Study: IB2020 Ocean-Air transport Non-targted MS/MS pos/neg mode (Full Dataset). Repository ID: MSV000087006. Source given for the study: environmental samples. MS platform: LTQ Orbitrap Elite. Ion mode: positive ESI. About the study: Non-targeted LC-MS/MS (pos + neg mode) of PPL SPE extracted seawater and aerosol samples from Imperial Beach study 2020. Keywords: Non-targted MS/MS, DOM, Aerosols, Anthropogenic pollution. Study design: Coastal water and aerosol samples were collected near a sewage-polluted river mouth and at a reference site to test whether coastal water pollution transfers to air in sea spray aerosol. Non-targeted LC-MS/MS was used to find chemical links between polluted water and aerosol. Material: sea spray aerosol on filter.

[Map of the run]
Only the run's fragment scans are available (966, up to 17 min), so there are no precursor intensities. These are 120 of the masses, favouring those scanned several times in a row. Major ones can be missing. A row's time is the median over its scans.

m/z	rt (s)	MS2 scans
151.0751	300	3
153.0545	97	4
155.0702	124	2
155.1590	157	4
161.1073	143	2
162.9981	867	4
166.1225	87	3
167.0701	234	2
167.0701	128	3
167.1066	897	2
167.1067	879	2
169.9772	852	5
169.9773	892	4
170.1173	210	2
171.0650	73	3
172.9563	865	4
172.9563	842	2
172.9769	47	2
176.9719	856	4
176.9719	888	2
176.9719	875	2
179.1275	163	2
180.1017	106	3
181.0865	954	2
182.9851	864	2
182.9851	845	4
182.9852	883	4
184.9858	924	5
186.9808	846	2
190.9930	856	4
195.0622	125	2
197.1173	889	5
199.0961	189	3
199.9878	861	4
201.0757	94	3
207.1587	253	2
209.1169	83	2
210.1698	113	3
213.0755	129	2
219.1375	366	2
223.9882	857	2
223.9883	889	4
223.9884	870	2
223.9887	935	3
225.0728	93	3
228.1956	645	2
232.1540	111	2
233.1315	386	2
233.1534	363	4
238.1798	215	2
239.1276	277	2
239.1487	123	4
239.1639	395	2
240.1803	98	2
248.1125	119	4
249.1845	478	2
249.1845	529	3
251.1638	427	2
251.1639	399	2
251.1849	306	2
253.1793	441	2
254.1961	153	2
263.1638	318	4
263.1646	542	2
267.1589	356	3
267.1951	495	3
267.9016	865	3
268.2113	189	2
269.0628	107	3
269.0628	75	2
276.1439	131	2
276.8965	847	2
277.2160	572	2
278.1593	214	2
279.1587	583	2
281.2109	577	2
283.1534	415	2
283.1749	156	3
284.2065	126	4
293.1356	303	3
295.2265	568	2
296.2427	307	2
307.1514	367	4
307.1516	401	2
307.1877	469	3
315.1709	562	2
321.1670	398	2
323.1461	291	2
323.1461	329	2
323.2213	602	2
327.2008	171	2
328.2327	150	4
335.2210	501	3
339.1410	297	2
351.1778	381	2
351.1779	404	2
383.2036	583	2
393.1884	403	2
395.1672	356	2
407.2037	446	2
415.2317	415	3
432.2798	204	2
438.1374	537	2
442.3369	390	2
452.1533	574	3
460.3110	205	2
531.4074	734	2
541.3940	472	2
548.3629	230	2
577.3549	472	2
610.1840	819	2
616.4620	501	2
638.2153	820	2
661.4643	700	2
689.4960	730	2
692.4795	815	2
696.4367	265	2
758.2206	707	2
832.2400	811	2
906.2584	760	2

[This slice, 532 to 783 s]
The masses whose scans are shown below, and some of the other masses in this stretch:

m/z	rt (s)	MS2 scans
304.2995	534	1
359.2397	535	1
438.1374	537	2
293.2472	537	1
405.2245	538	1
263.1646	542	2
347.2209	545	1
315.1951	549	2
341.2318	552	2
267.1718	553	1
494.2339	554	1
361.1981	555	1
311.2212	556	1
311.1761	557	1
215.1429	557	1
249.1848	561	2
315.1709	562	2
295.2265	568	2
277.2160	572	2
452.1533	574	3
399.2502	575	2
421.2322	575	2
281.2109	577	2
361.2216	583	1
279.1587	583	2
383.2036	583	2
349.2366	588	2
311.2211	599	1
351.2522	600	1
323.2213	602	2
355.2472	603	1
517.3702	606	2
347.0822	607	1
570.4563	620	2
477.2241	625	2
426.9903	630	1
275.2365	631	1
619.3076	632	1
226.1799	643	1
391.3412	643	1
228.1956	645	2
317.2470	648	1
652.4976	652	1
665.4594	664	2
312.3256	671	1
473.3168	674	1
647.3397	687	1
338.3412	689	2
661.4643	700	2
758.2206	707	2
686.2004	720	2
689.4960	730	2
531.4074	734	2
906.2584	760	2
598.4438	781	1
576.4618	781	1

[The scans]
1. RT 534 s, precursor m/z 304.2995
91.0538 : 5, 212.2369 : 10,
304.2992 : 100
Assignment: [M]+ of C21H38N: Benzododecinium, CCCCCCCCCCCC[N+](C)(C)Cc1ccccc1, or an isomer much like it. Confidence 0.97. Class: Benzene and substituted derivatives.
Fragment ions: 91.0538 C7H7+ | 212.2369 C14H30N+ | 304.2992 C21H38N+ (precursor)

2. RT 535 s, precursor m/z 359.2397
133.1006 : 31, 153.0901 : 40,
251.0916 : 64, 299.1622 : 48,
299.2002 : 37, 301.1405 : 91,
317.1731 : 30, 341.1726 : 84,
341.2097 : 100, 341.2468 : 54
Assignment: Best ion formula, uncertain: C17H36NaO6+. This ion alone may not settle the call.

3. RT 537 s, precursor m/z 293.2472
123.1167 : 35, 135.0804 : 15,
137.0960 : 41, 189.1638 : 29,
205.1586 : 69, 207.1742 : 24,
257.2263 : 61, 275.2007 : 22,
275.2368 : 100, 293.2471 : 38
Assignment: Ion C19H33O2+, likely [M+H]+ of C19H32O2; structure open. Confidence 0.93.
Fragment ions: 123.1167 C9H15+ | 135.0804 C9H11O+ | 137.0960 C9H13O+ | 189.1638 C14H21+ | 205.1586 C14H21O+ | 207.1742 C14H23O+ | 257.2263 C19H29+ | 275.2368 C19H31O+ | 293.2471 C19H33O2+ (precursor)

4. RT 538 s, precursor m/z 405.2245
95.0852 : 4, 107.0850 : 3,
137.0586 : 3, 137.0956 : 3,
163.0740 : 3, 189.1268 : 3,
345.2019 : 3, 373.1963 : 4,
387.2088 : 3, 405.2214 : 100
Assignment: Best ion formula, uncertain: C21H34NaO6+. Confidence 0.83.
Fragment ions: 95.0852 C7H11+ | 107.0850 C8H11+ | 137.0586 C8H9O2+ | 137.0956 C9H13O+ | 163.0740 C10H11O2+ | 189.1268 C13H17O+ | 345.2019 C19H30NaO4+ | 405.2214 C21H34NaO6+ (precursor)

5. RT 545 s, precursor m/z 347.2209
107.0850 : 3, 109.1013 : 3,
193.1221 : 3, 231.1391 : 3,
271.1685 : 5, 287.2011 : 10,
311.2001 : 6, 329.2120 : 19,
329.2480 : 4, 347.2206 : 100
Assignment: Composition C21H31O4+; not identified further.

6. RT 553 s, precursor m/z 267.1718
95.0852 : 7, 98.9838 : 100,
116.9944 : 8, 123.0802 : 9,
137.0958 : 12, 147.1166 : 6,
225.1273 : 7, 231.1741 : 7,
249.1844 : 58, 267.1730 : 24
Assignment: Tentatively Tributyl phosphate, CCCCOP(=O)(OCCCC)OCCCC (C12H27O4P, [M+H]+). A better scan would help confirm this. Confidence 0.53.
Fragment ions: 95.0852 C7H11+ | 98.9838 H4O4P+ | 123.0802 C8H11O+ | 137.0958 C9H13O+ | 147.1166 C11H15+ | 267.1730 C12H28O4P+ (precursor)
Candidates for C12H27O4P [M+H]+, with the chance of each: Tributyl phosphate, CCCCOP(=O)(OCCCC)OCCCC: 0.53 | Triisobutyl phosphate, CC(C)COP(=O)(OCC(C)C)OCC(C)C: 0.04 | other: 0.43

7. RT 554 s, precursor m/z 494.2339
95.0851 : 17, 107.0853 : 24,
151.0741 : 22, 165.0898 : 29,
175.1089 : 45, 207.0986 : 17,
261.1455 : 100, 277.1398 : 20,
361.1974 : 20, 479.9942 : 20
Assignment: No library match. Formula: undetermined. By mass alone: 107.0853 C8H11+, 95.0851 C7H11+.

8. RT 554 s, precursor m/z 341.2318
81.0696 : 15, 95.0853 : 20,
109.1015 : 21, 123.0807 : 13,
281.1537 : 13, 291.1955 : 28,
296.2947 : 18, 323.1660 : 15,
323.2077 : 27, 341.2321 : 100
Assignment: Best ion formula, uncertain: C19H33O5+. Confidence 0.71.
Fragment ions: 81.0696 C6H9+ | 95.0853 C7H11+ | 109.1015 C8H13+ | 123.0807 C8H11O+ | 291.1955 C18H27O3+ | 341.2321 C19H33O5+ (precursor)

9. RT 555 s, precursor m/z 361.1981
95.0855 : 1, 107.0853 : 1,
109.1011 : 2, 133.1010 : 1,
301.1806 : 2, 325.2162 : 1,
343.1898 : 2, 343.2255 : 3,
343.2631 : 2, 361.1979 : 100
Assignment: Best ion formula, uncertain: C19H30NaO5+. Confidence 0.59.
Fragment ions: 95.0855 C7H11+ | 107.0853 C8H11+ | 109.1011 C8H13+ | 133.1010 C10H13+ | 361.1979 C19H30NaO5+ (precursor)

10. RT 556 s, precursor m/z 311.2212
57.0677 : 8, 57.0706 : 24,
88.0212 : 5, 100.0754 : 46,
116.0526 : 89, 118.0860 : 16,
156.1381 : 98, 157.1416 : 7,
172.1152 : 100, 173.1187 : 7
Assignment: Composition C18H31O4+; not identified further. A better scan would help confirm this.

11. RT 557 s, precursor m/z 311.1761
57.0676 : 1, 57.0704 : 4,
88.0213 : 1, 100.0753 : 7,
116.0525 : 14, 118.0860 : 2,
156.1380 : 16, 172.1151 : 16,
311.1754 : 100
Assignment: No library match. Formula: undetermined. By mass alone: 156.1380 C9H18NO+, 118.0860 C5H12NO2+, 100.0753 C5H10NO+.

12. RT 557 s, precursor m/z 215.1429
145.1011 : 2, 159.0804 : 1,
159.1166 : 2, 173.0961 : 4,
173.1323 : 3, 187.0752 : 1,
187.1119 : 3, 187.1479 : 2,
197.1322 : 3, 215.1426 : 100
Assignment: Composition C15H19O+; not identified further. Confidence 1.00.
Fragment ions: 145.1011 C11H13+ | 159.0804 C11H11O+ | 159.1166 C12H15+ | 173.0961 C12H13O+ | 173.1323 C13H17+ | 187.1119 C13H15O+ | 187.1479 C14H19+ | 197.1322 C15H17+ | 215.1426 C15H19O+ (precursor)

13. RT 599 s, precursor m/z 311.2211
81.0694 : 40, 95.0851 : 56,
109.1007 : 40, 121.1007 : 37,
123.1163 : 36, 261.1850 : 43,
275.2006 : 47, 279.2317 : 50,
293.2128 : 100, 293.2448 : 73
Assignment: Best ion formula, uncertain: C18H31O4+. Confidence 0.85.
Fragment ions: 81.0694 C6H9+ | 95.0851 C7H11+ | 109.1007 C8H13+ | 121.1007 C9H13+ | 123.1163 C9H15+ | 261.1850 C17H25O2+ | 275.2006 C18H27O2+

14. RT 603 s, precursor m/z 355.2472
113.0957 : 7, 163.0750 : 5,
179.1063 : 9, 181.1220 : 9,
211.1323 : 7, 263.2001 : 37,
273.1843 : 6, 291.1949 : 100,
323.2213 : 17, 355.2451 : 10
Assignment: Ion C20H35O5+, likely [M+H]+ of C20H34O5; structure open. Confidence 0.94.
Fragment ions: 113.0957 C7H13O+ | 163.0750 C10H11O2+ | 179.1063 C11H15O2+ | 181.1220 C11H17O2+ | 211.1323 C12H19O3+ | 263.2001 C17H27O2+ | 273.1843 C18H25O2+ | 291.1949 C18H27O3+ | 323.2213 C19H31O4+ | 355.2451 C20H35O5+ (precursor)

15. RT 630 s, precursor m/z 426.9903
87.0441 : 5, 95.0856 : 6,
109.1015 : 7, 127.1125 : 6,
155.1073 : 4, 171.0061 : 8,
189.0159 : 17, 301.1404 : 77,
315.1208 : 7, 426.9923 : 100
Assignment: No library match. Formula: undetermined. By mass alone: 95.0856 C7H11+, 87.0441 C4H7O2+.

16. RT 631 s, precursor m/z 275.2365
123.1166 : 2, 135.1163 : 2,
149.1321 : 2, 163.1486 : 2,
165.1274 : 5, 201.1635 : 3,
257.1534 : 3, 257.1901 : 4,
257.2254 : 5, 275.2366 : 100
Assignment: Composition C19H31O+; not identified further. Confidence 1.00.
Fragment ions: 123.1166 C9H15+ | 135.1163 C10H15+ | 149.1321 C11H17+ | 163.1486 C12H19+ | 165.1274 C11H17O+ | 201.1635 C15H21+ | 257.2254 C19H29+ | 275.2366 C19H31O+ (precursor)

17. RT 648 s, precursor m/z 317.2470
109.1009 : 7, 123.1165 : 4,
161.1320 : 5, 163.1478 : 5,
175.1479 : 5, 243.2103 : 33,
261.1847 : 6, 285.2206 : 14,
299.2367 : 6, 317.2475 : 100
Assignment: Composition C21H33O2+; not identified further. Confidence 1.00.
Fragment ions: 109.1009 C8H13+ | 123.1165 C9H15+ | 161.1320 C12H17+ | 163.1478 C12H19+ | 175.1479 C13H19+ | 243.2103 C18H27+ | 261.1847 C17H25O2+ | 285.2206 C20H29O+ | 299.2367 C21H31O+ | 317.2475 C21H33O2+ (precursor)

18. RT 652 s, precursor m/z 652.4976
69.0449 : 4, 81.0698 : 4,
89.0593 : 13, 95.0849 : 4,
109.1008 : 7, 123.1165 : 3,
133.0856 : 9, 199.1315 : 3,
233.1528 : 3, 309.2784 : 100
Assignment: Tentatively CCCCCCCCC=CCCCCCCCC(=O)OCCOCCOCCOCCOCCOCCOCCOCCO or a related isomer (C34H66O10, [M+NH4]+). Confidence 0.54. Class: Fatty Acyls.
Fragment ions: 95.0849 C7H11+ | 109.1008 C8H13+ | 309.2784 C20H37O2+

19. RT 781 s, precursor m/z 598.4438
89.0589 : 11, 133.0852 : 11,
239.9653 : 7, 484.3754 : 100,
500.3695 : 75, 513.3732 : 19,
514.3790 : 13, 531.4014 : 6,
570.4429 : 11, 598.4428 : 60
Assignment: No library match. Formula: undetermined. By mass alone: 133.0852 C6H13O3+, 89.0589 C4H9O2+.

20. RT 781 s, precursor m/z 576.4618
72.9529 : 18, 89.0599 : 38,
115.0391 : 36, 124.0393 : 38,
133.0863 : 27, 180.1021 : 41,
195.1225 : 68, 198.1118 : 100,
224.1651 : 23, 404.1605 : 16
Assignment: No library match. Formula: undetermined. By mass alone: 124.0393 C6H6NO2+, 115.0391 C5H7O3+, 89.0599 C4H9O2+.

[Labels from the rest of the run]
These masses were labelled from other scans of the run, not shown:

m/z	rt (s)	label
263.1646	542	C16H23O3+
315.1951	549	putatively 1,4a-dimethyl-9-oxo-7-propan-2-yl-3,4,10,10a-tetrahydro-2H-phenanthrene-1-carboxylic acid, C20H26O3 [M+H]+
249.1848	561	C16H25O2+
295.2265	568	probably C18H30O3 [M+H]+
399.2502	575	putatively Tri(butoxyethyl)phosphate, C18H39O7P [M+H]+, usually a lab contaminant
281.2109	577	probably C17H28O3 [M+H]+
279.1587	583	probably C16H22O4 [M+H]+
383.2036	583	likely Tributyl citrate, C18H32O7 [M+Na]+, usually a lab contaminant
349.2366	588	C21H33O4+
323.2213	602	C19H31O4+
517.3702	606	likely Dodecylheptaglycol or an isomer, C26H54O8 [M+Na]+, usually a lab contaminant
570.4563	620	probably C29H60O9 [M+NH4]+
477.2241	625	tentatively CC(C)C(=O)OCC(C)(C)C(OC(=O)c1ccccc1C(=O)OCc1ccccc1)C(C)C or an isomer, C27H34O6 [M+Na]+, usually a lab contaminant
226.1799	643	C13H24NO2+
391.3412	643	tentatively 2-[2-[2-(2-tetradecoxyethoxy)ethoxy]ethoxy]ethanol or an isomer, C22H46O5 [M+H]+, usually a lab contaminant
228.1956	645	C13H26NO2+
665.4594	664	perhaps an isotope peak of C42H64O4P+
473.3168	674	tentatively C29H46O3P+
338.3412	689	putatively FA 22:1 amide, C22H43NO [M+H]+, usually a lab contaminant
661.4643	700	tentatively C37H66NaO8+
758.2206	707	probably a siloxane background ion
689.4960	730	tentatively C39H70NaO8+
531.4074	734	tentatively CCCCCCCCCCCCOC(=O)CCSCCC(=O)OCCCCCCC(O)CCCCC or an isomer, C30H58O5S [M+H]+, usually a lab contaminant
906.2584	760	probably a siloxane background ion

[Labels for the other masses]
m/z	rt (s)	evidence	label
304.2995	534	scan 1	Benzododecinium or an isomer, C21H38N [M]+, usually a lab contaminant
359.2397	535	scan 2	tentatively C17H36NaO6+
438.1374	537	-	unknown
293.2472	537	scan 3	probably C19H32O2 [M+H]+
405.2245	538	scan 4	tentatively C21H34NaO6+
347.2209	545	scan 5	probably C21H31O4+
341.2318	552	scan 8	tentatively C19H33O5+
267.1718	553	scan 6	tentatively Tributyl phosphate, C12H27O4P [M+H]+, usually a lab contaminant
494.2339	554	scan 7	unknown
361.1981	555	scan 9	tentatively C19H30NaO5+
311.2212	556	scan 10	probably C18H31O4+
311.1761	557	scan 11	unknown
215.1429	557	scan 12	C15H19O+
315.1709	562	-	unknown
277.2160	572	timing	probably [M+H-H2O]+ of the molecule that gives 295.2265 (C18H30O3)
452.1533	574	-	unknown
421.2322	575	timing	probably [M+Na]+ of the molecule that gives 399.2502 (putatively Tri(butoxyethyl)phosphate), usually a lab contaminant
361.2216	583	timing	probably [M+H]+ of the molecule that gives 383.2036 (likely Tributyl citrate), usually a lab contaminant
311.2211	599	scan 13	tentatively C18H31O4+
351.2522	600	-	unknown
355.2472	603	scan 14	probably C20H34O5 [M+H]+
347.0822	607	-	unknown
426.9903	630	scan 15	unknown
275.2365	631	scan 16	C19H31O+
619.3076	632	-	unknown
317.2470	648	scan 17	C21H33O2+
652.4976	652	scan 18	tentatively CCCCCCCCC=CCCCCCCCC(=O)OCCOCCOCCOCCOCCOCCOCCOCCO or an isomer, C34H66O10 [M+NH4]+, usually a lab contaminant
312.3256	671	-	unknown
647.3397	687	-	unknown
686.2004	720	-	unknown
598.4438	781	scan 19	unknown
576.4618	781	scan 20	unknown

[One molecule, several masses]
- At 568 s, 2 masses probably come from one molecule, C18H30O3: 295.2265 [M+H]+ and 277.2160 [M+H-H2O]+.
- At 575 s, 2 masses probably come from one molecule, putatively Tri(butoxyethyl)phosphate (C18H39O7P), usually a lab contaminant: 399.2502 [M+H]+ and 421.2322 [M+Na]+.
- At 583 s, 2 masses probably come from one molecule, likely Tributyl citrate (C18H32O7), usually a lab contaminant: 383.2036 [M+Na]+ and 361.2216 [M+H]+.